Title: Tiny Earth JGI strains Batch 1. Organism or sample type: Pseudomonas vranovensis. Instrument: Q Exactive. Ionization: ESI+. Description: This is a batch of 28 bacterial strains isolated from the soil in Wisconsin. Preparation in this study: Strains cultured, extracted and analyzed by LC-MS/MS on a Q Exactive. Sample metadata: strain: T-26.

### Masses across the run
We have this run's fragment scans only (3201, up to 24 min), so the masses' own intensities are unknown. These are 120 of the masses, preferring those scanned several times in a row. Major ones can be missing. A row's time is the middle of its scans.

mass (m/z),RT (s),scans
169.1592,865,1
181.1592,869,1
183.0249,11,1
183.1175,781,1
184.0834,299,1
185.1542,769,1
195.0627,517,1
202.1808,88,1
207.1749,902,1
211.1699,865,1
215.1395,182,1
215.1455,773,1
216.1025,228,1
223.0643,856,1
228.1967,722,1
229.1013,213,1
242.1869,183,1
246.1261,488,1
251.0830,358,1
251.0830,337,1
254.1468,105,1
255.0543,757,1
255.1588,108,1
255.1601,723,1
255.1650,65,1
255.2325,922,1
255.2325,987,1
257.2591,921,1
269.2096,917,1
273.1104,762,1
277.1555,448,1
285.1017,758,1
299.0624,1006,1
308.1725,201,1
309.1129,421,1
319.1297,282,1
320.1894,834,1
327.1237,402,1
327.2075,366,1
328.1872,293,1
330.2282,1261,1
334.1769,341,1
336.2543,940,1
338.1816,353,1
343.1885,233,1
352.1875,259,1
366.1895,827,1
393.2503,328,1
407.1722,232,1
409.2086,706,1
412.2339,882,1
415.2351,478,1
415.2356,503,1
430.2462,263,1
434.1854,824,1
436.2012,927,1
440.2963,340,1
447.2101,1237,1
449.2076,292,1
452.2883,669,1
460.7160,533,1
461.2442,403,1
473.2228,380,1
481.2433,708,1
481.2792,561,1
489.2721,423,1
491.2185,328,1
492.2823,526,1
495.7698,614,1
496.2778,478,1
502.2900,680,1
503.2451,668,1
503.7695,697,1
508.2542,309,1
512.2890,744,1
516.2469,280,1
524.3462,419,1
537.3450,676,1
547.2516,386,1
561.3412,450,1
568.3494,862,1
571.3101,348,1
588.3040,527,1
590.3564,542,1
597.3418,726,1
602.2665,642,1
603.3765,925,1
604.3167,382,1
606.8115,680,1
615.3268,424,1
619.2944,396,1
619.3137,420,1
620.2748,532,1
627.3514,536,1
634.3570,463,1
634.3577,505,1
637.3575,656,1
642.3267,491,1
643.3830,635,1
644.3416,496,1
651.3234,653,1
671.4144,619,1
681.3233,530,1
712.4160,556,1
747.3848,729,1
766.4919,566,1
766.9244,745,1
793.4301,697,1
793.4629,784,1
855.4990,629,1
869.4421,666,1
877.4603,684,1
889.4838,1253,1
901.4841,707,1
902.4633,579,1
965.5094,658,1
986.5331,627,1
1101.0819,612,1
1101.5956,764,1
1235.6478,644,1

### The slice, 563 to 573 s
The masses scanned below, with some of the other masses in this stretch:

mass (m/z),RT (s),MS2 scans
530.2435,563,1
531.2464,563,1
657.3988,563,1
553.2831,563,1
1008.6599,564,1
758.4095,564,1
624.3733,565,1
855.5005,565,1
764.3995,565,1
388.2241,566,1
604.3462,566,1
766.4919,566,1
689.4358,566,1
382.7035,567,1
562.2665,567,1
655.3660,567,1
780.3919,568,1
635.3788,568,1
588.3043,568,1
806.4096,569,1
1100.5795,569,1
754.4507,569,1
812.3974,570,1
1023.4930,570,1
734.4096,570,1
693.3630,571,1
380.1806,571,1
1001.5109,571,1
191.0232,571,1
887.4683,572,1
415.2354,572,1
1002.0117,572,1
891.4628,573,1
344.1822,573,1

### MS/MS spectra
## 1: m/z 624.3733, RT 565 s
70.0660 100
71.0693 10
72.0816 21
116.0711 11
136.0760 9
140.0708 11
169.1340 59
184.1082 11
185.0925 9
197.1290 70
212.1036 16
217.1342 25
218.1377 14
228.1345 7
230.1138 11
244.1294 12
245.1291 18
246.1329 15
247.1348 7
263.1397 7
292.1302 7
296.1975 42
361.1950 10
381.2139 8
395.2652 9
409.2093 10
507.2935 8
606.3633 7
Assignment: Likely formula C29H49N7O8 ([M+H]+, ion C29H50N7O8+). Class: Carboxylic acids and derivatives.
Fragment ions: 606.3633 C29H48N7O7+ (H2O lost) | 507.2935 C24H39N6O6+ (C5H11NO2 lost) | 409.2093 C19H29N4O6+ | 395.2652 C19H39O8+ | 381.2139 C18H29N4O5+ | 296.1975 C15H26N3O3+ | 292.1302 C14H18N3O4+ | 263.1397 C14H19N2O3+ | 245.1291 C14H17N2O2+ | 244.1294 C10H18N3O4+ | 230.1138 C9H16N3O4+ | 228.1345 C10H18N3O3+ | 217.1342 C13H17N2O+ | 212.1036 C9H14N3O3+ | 197.1290 C10H17N2O2+ | 185.0925 C8H13N2O3+ | 184.1082 C8H14N3O2+ | 169.1340 C9H17N2O+ | 140.0708 C7H10NO2+ | 136.0760 C8H10NO+ | 116.0711 C5H10NO2+ | 72.0816 C4H10N+ | 70.0660 C4H8N+
Ranked candidates for C29H49N7O8 [M+H]+: CC(C)C1NC(=O)C(C(C)C)NC(=O)C(C(C)C)NC(=O)C2CCCN2C(=O)C(C(C)O)NC(=O)C(CCC(N)=O)NC1=O (in silico) (0.13) | not listed (0.87)

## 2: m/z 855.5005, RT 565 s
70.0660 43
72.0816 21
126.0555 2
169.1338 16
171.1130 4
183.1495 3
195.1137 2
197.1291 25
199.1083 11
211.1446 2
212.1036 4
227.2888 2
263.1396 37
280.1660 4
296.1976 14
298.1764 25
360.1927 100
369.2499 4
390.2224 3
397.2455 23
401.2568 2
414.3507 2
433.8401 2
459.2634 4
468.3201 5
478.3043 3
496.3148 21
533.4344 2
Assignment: [M+H]+ of C43H66N8O10; a weak lead is CC(C)C(NC(=O)C(NC(=O)C1CCCN1C(=O)C(N)C(C)O)C(C)C)C(=O)NC(C(=O)N1CCCC1C(=O)N1CCCC1C(=O)NC(Cc1ccccc1)C(=O)O)C(C)C or something close to it. Class: Polypeptides.
Fragment ions: 468.3201 C23H42N5O5+ | 360.1927 C19H26N3O4+ | 298.1764 C14H24N3O4+ | 296.1976 C15H26N3O3+ | 263.1396 C14H19N2O3+ | 199.1083 C9H15N2O3+ | 197.1291 C10H17N2O2+ | 169.1338 C9H17N2O+ | 72.0816 C4H10N+ | 70.0660 C4H8N+

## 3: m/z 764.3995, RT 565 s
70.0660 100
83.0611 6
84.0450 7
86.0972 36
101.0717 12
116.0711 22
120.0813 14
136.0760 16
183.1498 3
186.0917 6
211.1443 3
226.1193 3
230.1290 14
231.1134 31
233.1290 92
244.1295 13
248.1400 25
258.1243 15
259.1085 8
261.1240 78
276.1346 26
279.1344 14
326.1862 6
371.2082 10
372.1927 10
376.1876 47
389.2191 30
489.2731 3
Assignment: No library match. No confident formula. Low-mass fragments fit 136.0760 C8H10NO+, 120.0813 C8H10N+, 116.0711 C5H10NO2+, 101.0717 C4H9N2O+, 86.0972 C5H12N+, 84.0450 C4H6NO+, 83.0611 C4H7N2+. Possible markers: 136.0760 (tyrosine immonium), 86.0972 (leucine or isoleucine immonium).

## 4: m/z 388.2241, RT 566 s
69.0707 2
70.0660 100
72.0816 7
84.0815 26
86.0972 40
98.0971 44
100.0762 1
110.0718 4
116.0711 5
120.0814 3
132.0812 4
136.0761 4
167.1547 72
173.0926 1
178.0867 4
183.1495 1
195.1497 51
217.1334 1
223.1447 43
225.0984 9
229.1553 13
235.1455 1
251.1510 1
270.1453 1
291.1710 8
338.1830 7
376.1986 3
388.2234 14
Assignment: Ion formula probably C21H30N3O4+.
Fragment ions: 388.2234 precursor | 291.1710 C16H23N2O3+ (C5H7NO lost) | 229.1553 C11H21N2O3+ (C10H9NO lost) | 223.1447 C12H19N2O2+ (C9H11NO2 lost) | 195.1497 C11H19N2O+ (C10H11NO3 lost) | 167.1547 C10H19N2+ | 136.0761 C8H10NO+ | 116.0711 C5H10NO2+ | 98.0971 C6H12N+ | 86.0972 C5H12N+ | 84.0815 C5H10N+ | 72.0816 C4H10N+ | 70.0660 C4H8N+

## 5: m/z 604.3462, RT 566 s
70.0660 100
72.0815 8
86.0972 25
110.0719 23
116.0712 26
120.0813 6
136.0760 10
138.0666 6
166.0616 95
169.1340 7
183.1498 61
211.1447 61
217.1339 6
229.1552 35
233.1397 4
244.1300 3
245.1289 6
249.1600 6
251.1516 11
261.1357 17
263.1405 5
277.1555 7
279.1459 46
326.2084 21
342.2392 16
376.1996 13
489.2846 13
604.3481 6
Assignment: Likely formula C29H45N7O7 ([M+H]+, ion C29H46N7O7+).
Fragment ions: 604.3481 precursor | 489.2846 C24H37N6O5+ (C5H9NO2 lost) | 376.1996 C18H26N5O4+ | 342.2392 C17H32N3O4+ | 326.2084 C16H28N3O4+ | 279.1459 C13H19N4O3+ | 277.1555 C15H21N2O3+ | 261.1357 C13H17N4O2+ | 251.1516 C12H19N4O2+ | 249.1600 C14H21N2O2+ | 245.1289 C14H17N2O2+ | 229.1552 C11H21N2O3+ | 217.1339 C13H17N2O+ | 211.1447 C11H19N2O2+ | 183.1498 C10H19N2O+ | 169.1340 C9H17N2O+ | 166.0616 C7H8N3O2+ | 138.0666 C6H8N3O+ | 136.0760 C8H10NO+ | 120.0813 C8H10N+ | 116.0712 C5H10NO2+ | 110.0719 C5H8N3+ | 86.0972 C5H12N+ | 72.0815 C4H10N+ | 70.0660 C4H8N+

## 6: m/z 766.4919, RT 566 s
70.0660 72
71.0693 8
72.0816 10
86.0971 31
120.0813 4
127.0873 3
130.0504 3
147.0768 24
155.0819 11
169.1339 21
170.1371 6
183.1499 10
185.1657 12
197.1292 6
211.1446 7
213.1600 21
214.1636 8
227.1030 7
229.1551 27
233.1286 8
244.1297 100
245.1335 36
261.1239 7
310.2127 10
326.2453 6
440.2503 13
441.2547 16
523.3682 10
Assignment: Ion formula probably C37H65N8O9+. The selected precursor is its M+1 isotope peak.

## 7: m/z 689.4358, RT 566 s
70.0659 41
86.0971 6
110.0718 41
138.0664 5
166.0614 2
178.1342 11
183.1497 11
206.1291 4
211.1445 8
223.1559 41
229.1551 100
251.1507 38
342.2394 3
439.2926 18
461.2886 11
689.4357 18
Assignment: [M+H]+ of C34H56N8O7; a weak lead is CC(C)CC(NC(=O)C1CCCN1C(=O)C(CC(C)C)NC(=O)C1CCCN1C(=O)C(CC(C)C)NC(=O)C(N)Cc1cnc[nH]1)C(=O)O or something close to it.
Fragment ions: 689.4357 precursor | 461.2886 C23H37N6O4+ | 439.2926 C22H39N4O5+ | 229.1551 C11H21N2O3+ | 223.1559 C11H19N4O+ | 211.1445 C11H19N2O2+ | 206.1291 C11H16N3O+ | 183.1497 C10H19N2O+ | 178.1342 C10H16N3+ | 138.0664 C6H8N3O+ | 110.0718 C5H8N3+ | 86.0971 C5H12N+ | 70.0659 C4H8N+
Ranked candidates for C34H56N8O7 [M+H]+: CC(C)CC(NC(=O)C1CCCN1C(=O)C(CC(C)C)NC(=O)C1CCCN1C(=O)C(CC(C)C)NC(=O)C(N)Cc1cnc[nH]1)C(=O)O (0.31) | CC(C)CC(N)C(=O)NC(Cc1cnc[nH]1)C(=O)NC(CC(C)C)C(=O)N1CCCC1C(=O)NC(CC(C)C)C(=O)N1CCCC1C(=O)O (0.04) | not listed (0.65)

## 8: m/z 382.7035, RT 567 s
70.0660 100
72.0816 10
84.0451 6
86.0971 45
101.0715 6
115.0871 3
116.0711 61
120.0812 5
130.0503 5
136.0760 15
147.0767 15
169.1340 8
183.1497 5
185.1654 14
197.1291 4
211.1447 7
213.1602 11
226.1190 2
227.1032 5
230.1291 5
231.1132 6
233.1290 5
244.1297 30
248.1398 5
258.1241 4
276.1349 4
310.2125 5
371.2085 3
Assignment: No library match. No confident formula. Low-mass fragments fit 169.1340 C9H17N2O+, 147.0767 C5H11N2O3+, 136.0760 C8H10NO+, 130.0503 C5H8NO3+, 116.0711 C5H10NO2+, 101.0715 C4H9N2O+, 86.0971 C5H12N+, 84.0451 C4H6NO+. Possible markers: 136.0760 (tyrosine immonium), 86.0971 (leucine or isoleucine immonium).

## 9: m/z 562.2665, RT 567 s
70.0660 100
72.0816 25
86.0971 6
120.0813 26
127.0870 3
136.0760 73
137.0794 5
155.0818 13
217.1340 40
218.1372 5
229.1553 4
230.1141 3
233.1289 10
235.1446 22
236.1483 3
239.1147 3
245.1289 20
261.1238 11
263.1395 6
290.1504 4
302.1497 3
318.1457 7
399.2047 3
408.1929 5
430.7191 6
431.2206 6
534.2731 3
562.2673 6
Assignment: Likely formula C30H35N5O6 ([M+H]+, ion C30H36N5O6+). Class: Carboxylic acids and derivatives.
Fragment ions: 562.2673 precursor | 408.1929 C23H26N3O4+ (C7H10N2O2 lost) | 318.1457 C16H20N3O4+ | 263.1395 C14H19N2O3+ | 261.1238 C14H17N2O3+ | 245.1289 C14H17N2O2+ | 235.1446 C13H19N2O2+ | 233.1289 C13H17N2O2+ | 229.1553 C11H21N2O3+ | 217.1340 C13H17N2O+ | 155.0818 C7H11N2O2+ | 136.0760 C8H10NO+ | 120.0813 C8H10N+ | 86.0971 C5H12N+ | 72.0816 C4H10N+ | 70.0660 C4H8N+

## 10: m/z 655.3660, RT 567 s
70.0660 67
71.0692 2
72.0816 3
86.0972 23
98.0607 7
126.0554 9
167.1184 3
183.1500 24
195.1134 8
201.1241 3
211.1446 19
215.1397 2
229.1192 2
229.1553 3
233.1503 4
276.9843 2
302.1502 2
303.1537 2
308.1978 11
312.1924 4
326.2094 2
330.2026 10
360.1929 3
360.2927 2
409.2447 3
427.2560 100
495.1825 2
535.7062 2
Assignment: Likely formula C30H50N6O10 ([M+H]+, ion C30H51N6O10+). Class: Polypeptides.
Fragment ions: 308.1978 C16H26N3O3+ | 211.1446 C11H19N2O2+ | 195.1134 C10H15N2O2+ | 183.1500 C10H19N2O+ | 126.0554 C6H8NO2+ | 98.0607 C5H8NO+ | 86.0972 C5H12N+ | 70.0660 C4H8N+

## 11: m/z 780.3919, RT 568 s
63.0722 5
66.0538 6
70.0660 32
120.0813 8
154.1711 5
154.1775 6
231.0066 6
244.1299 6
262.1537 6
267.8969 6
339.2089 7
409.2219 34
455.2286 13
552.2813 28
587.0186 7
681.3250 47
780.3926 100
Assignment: Likely formula C37H55N7O10 ([M+Na]+, ion C37H55N7NaO10+).
Fragment ions: 780.3926 precursor | 262.1537 C12H21N3NaO2+ | 120.0813 C8H10N+ | 70.0660 C4H8N+

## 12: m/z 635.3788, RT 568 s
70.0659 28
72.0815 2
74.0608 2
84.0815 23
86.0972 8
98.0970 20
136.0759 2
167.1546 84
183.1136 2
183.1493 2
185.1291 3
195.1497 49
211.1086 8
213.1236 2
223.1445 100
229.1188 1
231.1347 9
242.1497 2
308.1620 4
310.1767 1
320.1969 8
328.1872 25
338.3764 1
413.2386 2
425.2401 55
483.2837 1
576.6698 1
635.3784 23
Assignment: Likely formula C31H50N6O8 ([M+H]+, ion C31H51N6O8+).
Fragment ions: 635.3784 precursor | 425.2401 C20H33N4O6+ | 328.1872 C15H26N3O5+ | 308.1620 C15H22N3O4+ | 231.1347 C10H19N2O4+ | 223.1445 C12H19N2O2+ | 211.1086 C10H15N2O3+ | 195.1497 C11H19N2O+ | 167.1546 C10H19N2+ | 98.0970 C6H12N+ | 86.0972 C5H12N+ | 84.0815 C5H10N+ | 70.0659 C4H8N+

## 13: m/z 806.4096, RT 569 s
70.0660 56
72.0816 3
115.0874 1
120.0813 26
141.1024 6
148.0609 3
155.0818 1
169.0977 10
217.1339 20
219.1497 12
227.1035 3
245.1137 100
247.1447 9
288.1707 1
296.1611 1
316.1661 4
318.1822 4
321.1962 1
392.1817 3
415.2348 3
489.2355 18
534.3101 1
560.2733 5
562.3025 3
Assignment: [M+H]+ of C41H55N7O10; probably CC(NC(=O)C(NC(=O)C(N)Cc1ccccc1)C(C)C)C(=O)N1CCCC1C(=O)NC(Cc1ccccc1)C(=O)N1CCCC1C(=O)NC(CCC(=O)O)C(=O)O or a near isomer. Class: Carboxylic acids and derivatives.
Fragment ions: 560.2733 C27H38N5O8+ | 489.2355 C24H33N4O7+ | 247.1447 C14H19N2O2+ | 245.1137 C10H17N2O5+ | 219.1497 C13H19N2O+ | 217.1339 C13H17N2O+ | 169.0977 C8H13N2O2+ | 141.1024 C7H13N2O+ | 120.0813 C8H10N+ | 70.0660 C4H8N+

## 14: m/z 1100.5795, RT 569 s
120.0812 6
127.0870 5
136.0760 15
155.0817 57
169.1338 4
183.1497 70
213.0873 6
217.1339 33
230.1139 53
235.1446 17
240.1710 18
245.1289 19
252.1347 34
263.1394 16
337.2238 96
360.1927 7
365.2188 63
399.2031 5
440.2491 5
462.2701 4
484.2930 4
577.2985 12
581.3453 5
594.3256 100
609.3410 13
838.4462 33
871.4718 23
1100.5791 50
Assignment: Composition C55H78N11O13+; not identified further. Class: Carboxylic acids and derivatives.
Fragment ions: 1100.5791 precursor | 360.1927 C19H26N3O4+ | 263.1394 C14H19N2O3+ | 252.1347 C12H18N3O3+ | 245.1289 C14H17N2O2+ | 240.1710 C12H22N3O2+ | 235.1446 C13H19N2O2+ | 230.1139 C9H16N3O4+ | 217.1339 C13H17N2O+ | 213.0873 C9H13N2O4+ | 183.1497 C10H19N2O+ | 169.1338 C9H17N2O+ | 155.0817 C7H11N2O2+ | 136.0760 C8H10NO+ | 127.0870 C6H11N2O+ | 120.0812 C8H10N+

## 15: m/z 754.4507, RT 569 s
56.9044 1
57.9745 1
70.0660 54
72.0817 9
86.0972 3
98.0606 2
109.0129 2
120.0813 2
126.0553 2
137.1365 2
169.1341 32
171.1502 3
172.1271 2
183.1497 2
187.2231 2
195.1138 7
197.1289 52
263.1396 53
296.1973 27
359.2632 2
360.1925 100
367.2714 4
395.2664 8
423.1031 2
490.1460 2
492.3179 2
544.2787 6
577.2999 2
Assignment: Likely formula C39H59N7O8 ([M+H]+, ion C39H60N7O8+).
Fragment ions: 544.2787 C27H38N5O7+ | 360.1925 C19H26N3O4+ | 296.1973 C15H26N3O3+ | 263.1396 C14H19N2O3+ | 197.1289 C10H17N2O2+ | 195.1138 C10H15N2O2+ | 169.1341 C9H17N2O+ | 72.0817 C4H10N+ | 70.0660 C4H8N+
Ranked candidates for C39H59N7O8 [M+H]+: CC(C)C(NC(=O)C1CCCN1)C(=O)NC(C(=O)NC(C(=O)N1CCCC1C(=O)N1CCCC1C(=O)NC(Cc1ccccc1)C(=O)O)C(C)C)C(C)C (in silico) (0.08) | CC(C)C(N)C(=O)N1CCCC1C(=O)NC(C(=O)NC(C(=O)N1CCCC1C(=O)N1CCCC1C(=O)NC(Cc1ccccc1)C(=O)O)C(C)C)C(C)C (in silico) (0.04) | not listed (0.88)

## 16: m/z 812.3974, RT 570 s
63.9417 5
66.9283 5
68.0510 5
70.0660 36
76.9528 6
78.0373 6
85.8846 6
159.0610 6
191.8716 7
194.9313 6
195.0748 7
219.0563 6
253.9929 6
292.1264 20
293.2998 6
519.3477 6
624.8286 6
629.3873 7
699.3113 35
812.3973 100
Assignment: [M+Na]+ of C41H55N7O9; a weak lead is CCC(C)C(NC(=O)C1CCCN1C(=O)CNC(=O)C1CCCN1C(=O)C(Cc1ccccc1)NC(=O)C1CCCN1C(=O)C(N)Cc1ccc(O)cc1)C(=O)O or something close to it. A better scan would help confirm this.
Fragment ions: 812.3973 precursor | 292.1264 C9H18N5O6+ | 195.0748 C7H12N2NaO3+ | 70.0660 C4H8N+

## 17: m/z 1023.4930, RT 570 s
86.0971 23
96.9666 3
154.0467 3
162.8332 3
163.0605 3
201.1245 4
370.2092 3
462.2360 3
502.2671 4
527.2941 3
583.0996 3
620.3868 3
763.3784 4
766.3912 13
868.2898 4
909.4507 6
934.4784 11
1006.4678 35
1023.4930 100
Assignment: Likely formula C50H68N10O12 ([M+Na]+, ion C50H68N10NaO12+). A better scan would help confirm this.
Fragment ions: 1023.4930 precursor | 1006.4678 C50H65N9NaO12+ (NH3 lost) | 201.1245 C9H17N2O3+ | 86.0971 C5H12N+

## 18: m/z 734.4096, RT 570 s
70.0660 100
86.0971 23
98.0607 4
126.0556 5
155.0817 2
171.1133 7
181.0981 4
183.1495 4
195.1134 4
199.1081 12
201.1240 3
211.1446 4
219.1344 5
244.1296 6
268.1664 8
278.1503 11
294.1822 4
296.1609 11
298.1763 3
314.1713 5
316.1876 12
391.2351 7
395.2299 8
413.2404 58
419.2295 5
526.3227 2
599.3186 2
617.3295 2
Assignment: Ion formula probably C35H56N7O10+.
Fragment ions: 316.1876 C14H26N3O5+ | 296.1609 C14H22N3O4+ | 278.1503 C14H20N3O3+ | 268.1664 C13H22N3O3+ | 244.1296 C10H18N3O4+ | 219.1344 C9H19N2O4+ | 211.1446 C11H19N2O2+ | 199.1081 C9H15N2O3+ | 171.1133 C8H15N2O2+ | 126.0556 C6H8NO2+ | 98.0607 C5H8NO+ | 86.0971 C5H12N+ | 70.0660 C4H8N+

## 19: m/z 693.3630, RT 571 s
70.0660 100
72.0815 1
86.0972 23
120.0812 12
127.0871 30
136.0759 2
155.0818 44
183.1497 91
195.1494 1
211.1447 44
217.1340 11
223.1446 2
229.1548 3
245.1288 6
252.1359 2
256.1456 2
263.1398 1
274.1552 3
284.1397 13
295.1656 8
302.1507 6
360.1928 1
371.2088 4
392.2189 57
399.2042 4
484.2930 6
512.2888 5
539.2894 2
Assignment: Likely formula C36H48N6O8 ([M+H]+, ion C36H49N6O8+). Class: Polypeptides.
Fragment ions: 512.2888 C27H38N5O5+ (C9H11NO3 lost) | 392.2189 C20H30N3O5+ | 302.1507 C16H20N3O3+ | 295.1656 C15H23N2O4+ | 284.1397 C16H18N3O2+ | 245.1288 C14H17N2O2+ | 217.1340 C13H17N2O+ | 211.1447 C11H19N2O2+ | 183.1497 C10H19N2O+ | 155.0818 C7H11N2O2+ | 127.0871 C6H11N2O+ | 120.0812 C8H10N+ | 86.0972 C5H12N+ | 70.0660 C4H8N+

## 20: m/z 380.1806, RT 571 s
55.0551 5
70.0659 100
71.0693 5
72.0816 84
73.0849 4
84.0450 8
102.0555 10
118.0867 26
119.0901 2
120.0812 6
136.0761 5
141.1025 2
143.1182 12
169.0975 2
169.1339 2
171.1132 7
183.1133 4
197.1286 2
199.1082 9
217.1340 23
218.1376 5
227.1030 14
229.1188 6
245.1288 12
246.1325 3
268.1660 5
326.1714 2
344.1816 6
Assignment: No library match. No confident formula. Low-mass fragments fit 171.1132 C8H15N2O2+, 143.1182 C7H15N2O+, 120.0812 C8H10N+, 118.0867 C5H12NO2+, 102.0555 C4H8NO2+, 84.0450 C4H6NO+.

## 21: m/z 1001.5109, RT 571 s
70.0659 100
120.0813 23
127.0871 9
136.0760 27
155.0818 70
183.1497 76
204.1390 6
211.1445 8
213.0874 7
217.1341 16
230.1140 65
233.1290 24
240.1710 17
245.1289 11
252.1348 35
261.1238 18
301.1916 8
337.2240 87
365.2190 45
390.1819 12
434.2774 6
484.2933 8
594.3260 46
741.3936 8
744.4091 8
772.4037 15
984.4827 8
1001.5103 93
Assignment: [M+H]+ of C50H68N10O12; a weak lead is CCC(C)C(NC(=O)C1CCCN1C(=O)CNC(=O)C1CCCN1C(=O)C(Cc1ccccc1)NC(=O)C1CCCN1C(=O)C(N)Cc1ccc(O)cc1)C(=O)N1CCCC1C(=O)NC(CC(N)=O)C(=O)O or something close to it.
Fragment ions: 1001.5103 precursor | 390.1819 C23H24N3O3+ | 301.1916 C18H25N2O2+ | 261.1238 C14H17N2O3+ | 252.1348 C12H18N3O3+ | 245.1289 C14H17N2O2+ | 240.1710 C12H22N3O2+ | 233.1290 C13H17N2O2+ | 230.1140 C9H16N3O4+ | 217.1341 C13H17N2O+ | 213.0874 C9H13N2O4+ | 211.1445 C11H19N2O2+ | 204.1390 C13H18NO+ | 183.1497 C10H19N2O+ | 155.0818 C7H11N2O2+ | 136.0760 C8H10NO+ | 127.0871 C6H11N2O+ | 120.0813 C8H10N+ | 70.0659 C4H8N+
Ranked candidates for C50H68N10O12 [M+H]+: CCC(C)C(NC(=O)C1CCCN1C(=O)CNC(=O)C1CCCN1C(=O)C(Cc1ccccc1)NC(=O)C1CCCN1C(=O)C(N)Cc1ccc(O)cc1)C(=O)N1CCCC1C(=O)NC(CC(N)=O)C(=O)O (0.41) | not listed (0.59)

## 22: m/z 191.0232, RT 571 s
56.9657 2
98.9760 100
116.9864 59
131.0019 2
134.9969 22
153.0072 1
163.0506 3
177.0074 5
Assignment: Likely calcium adduct ion: CaC5H11O5+.

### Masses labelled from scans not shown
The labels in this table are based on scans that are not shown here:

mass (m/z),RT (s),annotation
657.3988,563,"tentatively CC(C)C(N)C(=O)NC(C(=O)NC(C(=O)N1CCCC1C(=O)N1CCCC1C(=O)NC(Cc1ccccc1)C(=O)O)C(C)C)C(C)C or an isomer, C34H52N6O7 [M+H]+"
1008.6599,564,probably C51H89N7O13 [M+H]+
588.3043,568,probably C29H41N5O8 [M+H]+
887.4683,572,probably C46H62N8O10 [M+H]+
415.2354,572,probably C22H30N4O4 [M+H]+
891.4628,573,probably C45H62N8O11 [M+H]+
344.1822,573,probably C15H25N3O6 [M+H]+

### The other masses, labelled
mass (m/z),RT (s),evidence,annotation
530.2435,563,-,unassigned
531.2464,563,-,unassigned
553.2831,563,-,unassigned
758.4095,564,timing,probably [M+H]+ of the molecule that gives 780.3919 (C37H55N7O10)
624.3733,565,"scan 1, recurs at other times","probably C29H49N7O8 [M+H]+ (perhaps background, or a peak's tail)"
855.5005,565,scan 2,"tentatively CC(C)C(NC(=O)C(NC(=O)C1CCCN1C(=O)C(N)C(C)O)C(C)C)C(=O)NC(C(=O)N1CCCC1C(=O)N1CCCC1C(=O)NC(Cc1ccccc1)C(=O)O)C(C)C or an isomer, C43H66N8O10 [M+H]+"
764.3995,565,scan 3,unassigned
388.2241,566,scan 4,tentatively C21H30N3O4+
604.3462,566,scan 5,probably C29H45N7O7 [M+H]+
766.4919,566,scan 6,perhaps an isotope peak of C37H65N8O9+
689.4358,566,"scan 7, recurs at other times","tentatively CC(C)CC(NC(=O)C1CCCN1C(=O)C(CC(C)C)NC(=O)C1CCCN1C(=O)C(CC(C)C)NC(=O)C(N)Cc1cnc[nH]1)C(=O)O or an isomer, C34H56N8O7 [M+H]+ (perhaps background, or a peak's tail)"
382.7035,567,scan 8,unassigned
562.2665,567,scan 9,probably C30H35N5O6 [M+H]+
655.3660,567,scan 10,probably C30H50N6O10 [M+H]+
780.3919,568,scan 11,probably C37H55N7O10 [M+Na]+
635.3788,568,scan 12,probably C31H50N6O8 [M+H]+
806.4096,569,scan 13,"likely CC(NC(=O)C(NC(=O)C(N)Cc1ccccc1)C(C)C)C(=O)N1CCCC1C(=O)NC(Cc1ccccc1)C(=O)N1CCCC1C(=O)NC(CCC(=O)O)C(=O)O or an isomer, C41H55N7O10 [M+H]+"
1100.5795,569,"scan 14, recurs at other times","C55H78N11O13+ (perhaps background, or a peak's tail)"
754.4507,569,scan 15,probably C39H59N7O8 [M+H]+
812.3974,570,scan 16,"tentatively CCC(C)C(NC(=O)C1CCCN1C(=O)CNC(=O)C1CCCN1C(=O)C(Cc1ccccc1)NC(=O)C1CCCN1C(=O)C(N)Cc1ccc(O)cc1)C(=O)O or an isomer, C41H55N7O9 [M+Na]+"
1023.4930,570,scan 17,probably C50H68N10O12 [M+Na]+
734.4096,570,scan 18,tentatively C35H56N7O10+
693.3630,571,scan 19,probably C36H48N6O8 [M+H]+
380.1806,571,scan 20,unassigned
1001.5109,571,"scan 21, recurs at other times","tentatively CCC(C)C(NC(=O)C1CCCN1C(=O)CNC(=O)C1CCCN1C(=O)C(Cc1ccccc1)NC(=O)C1CCCN1C(=O)C(N)Cc1ccc(O)cc1)C(=O)N1CCCC1C(=O)NC(CC(N)=O)C(=O)O or an isomer, C50H68N10O12 [M+H]+ (perhaps background, or a peak's tail)"
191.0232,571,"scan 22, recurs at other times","probably a calcium adduct ion (perhaps background, or a peak's tail)"
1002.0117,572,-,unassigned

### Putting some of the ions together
- At 568 s, 2 masses probably come from one molecule, C37H55N7O10: 780.3919 [M+Na]+ and 758.4095 [M+H]+.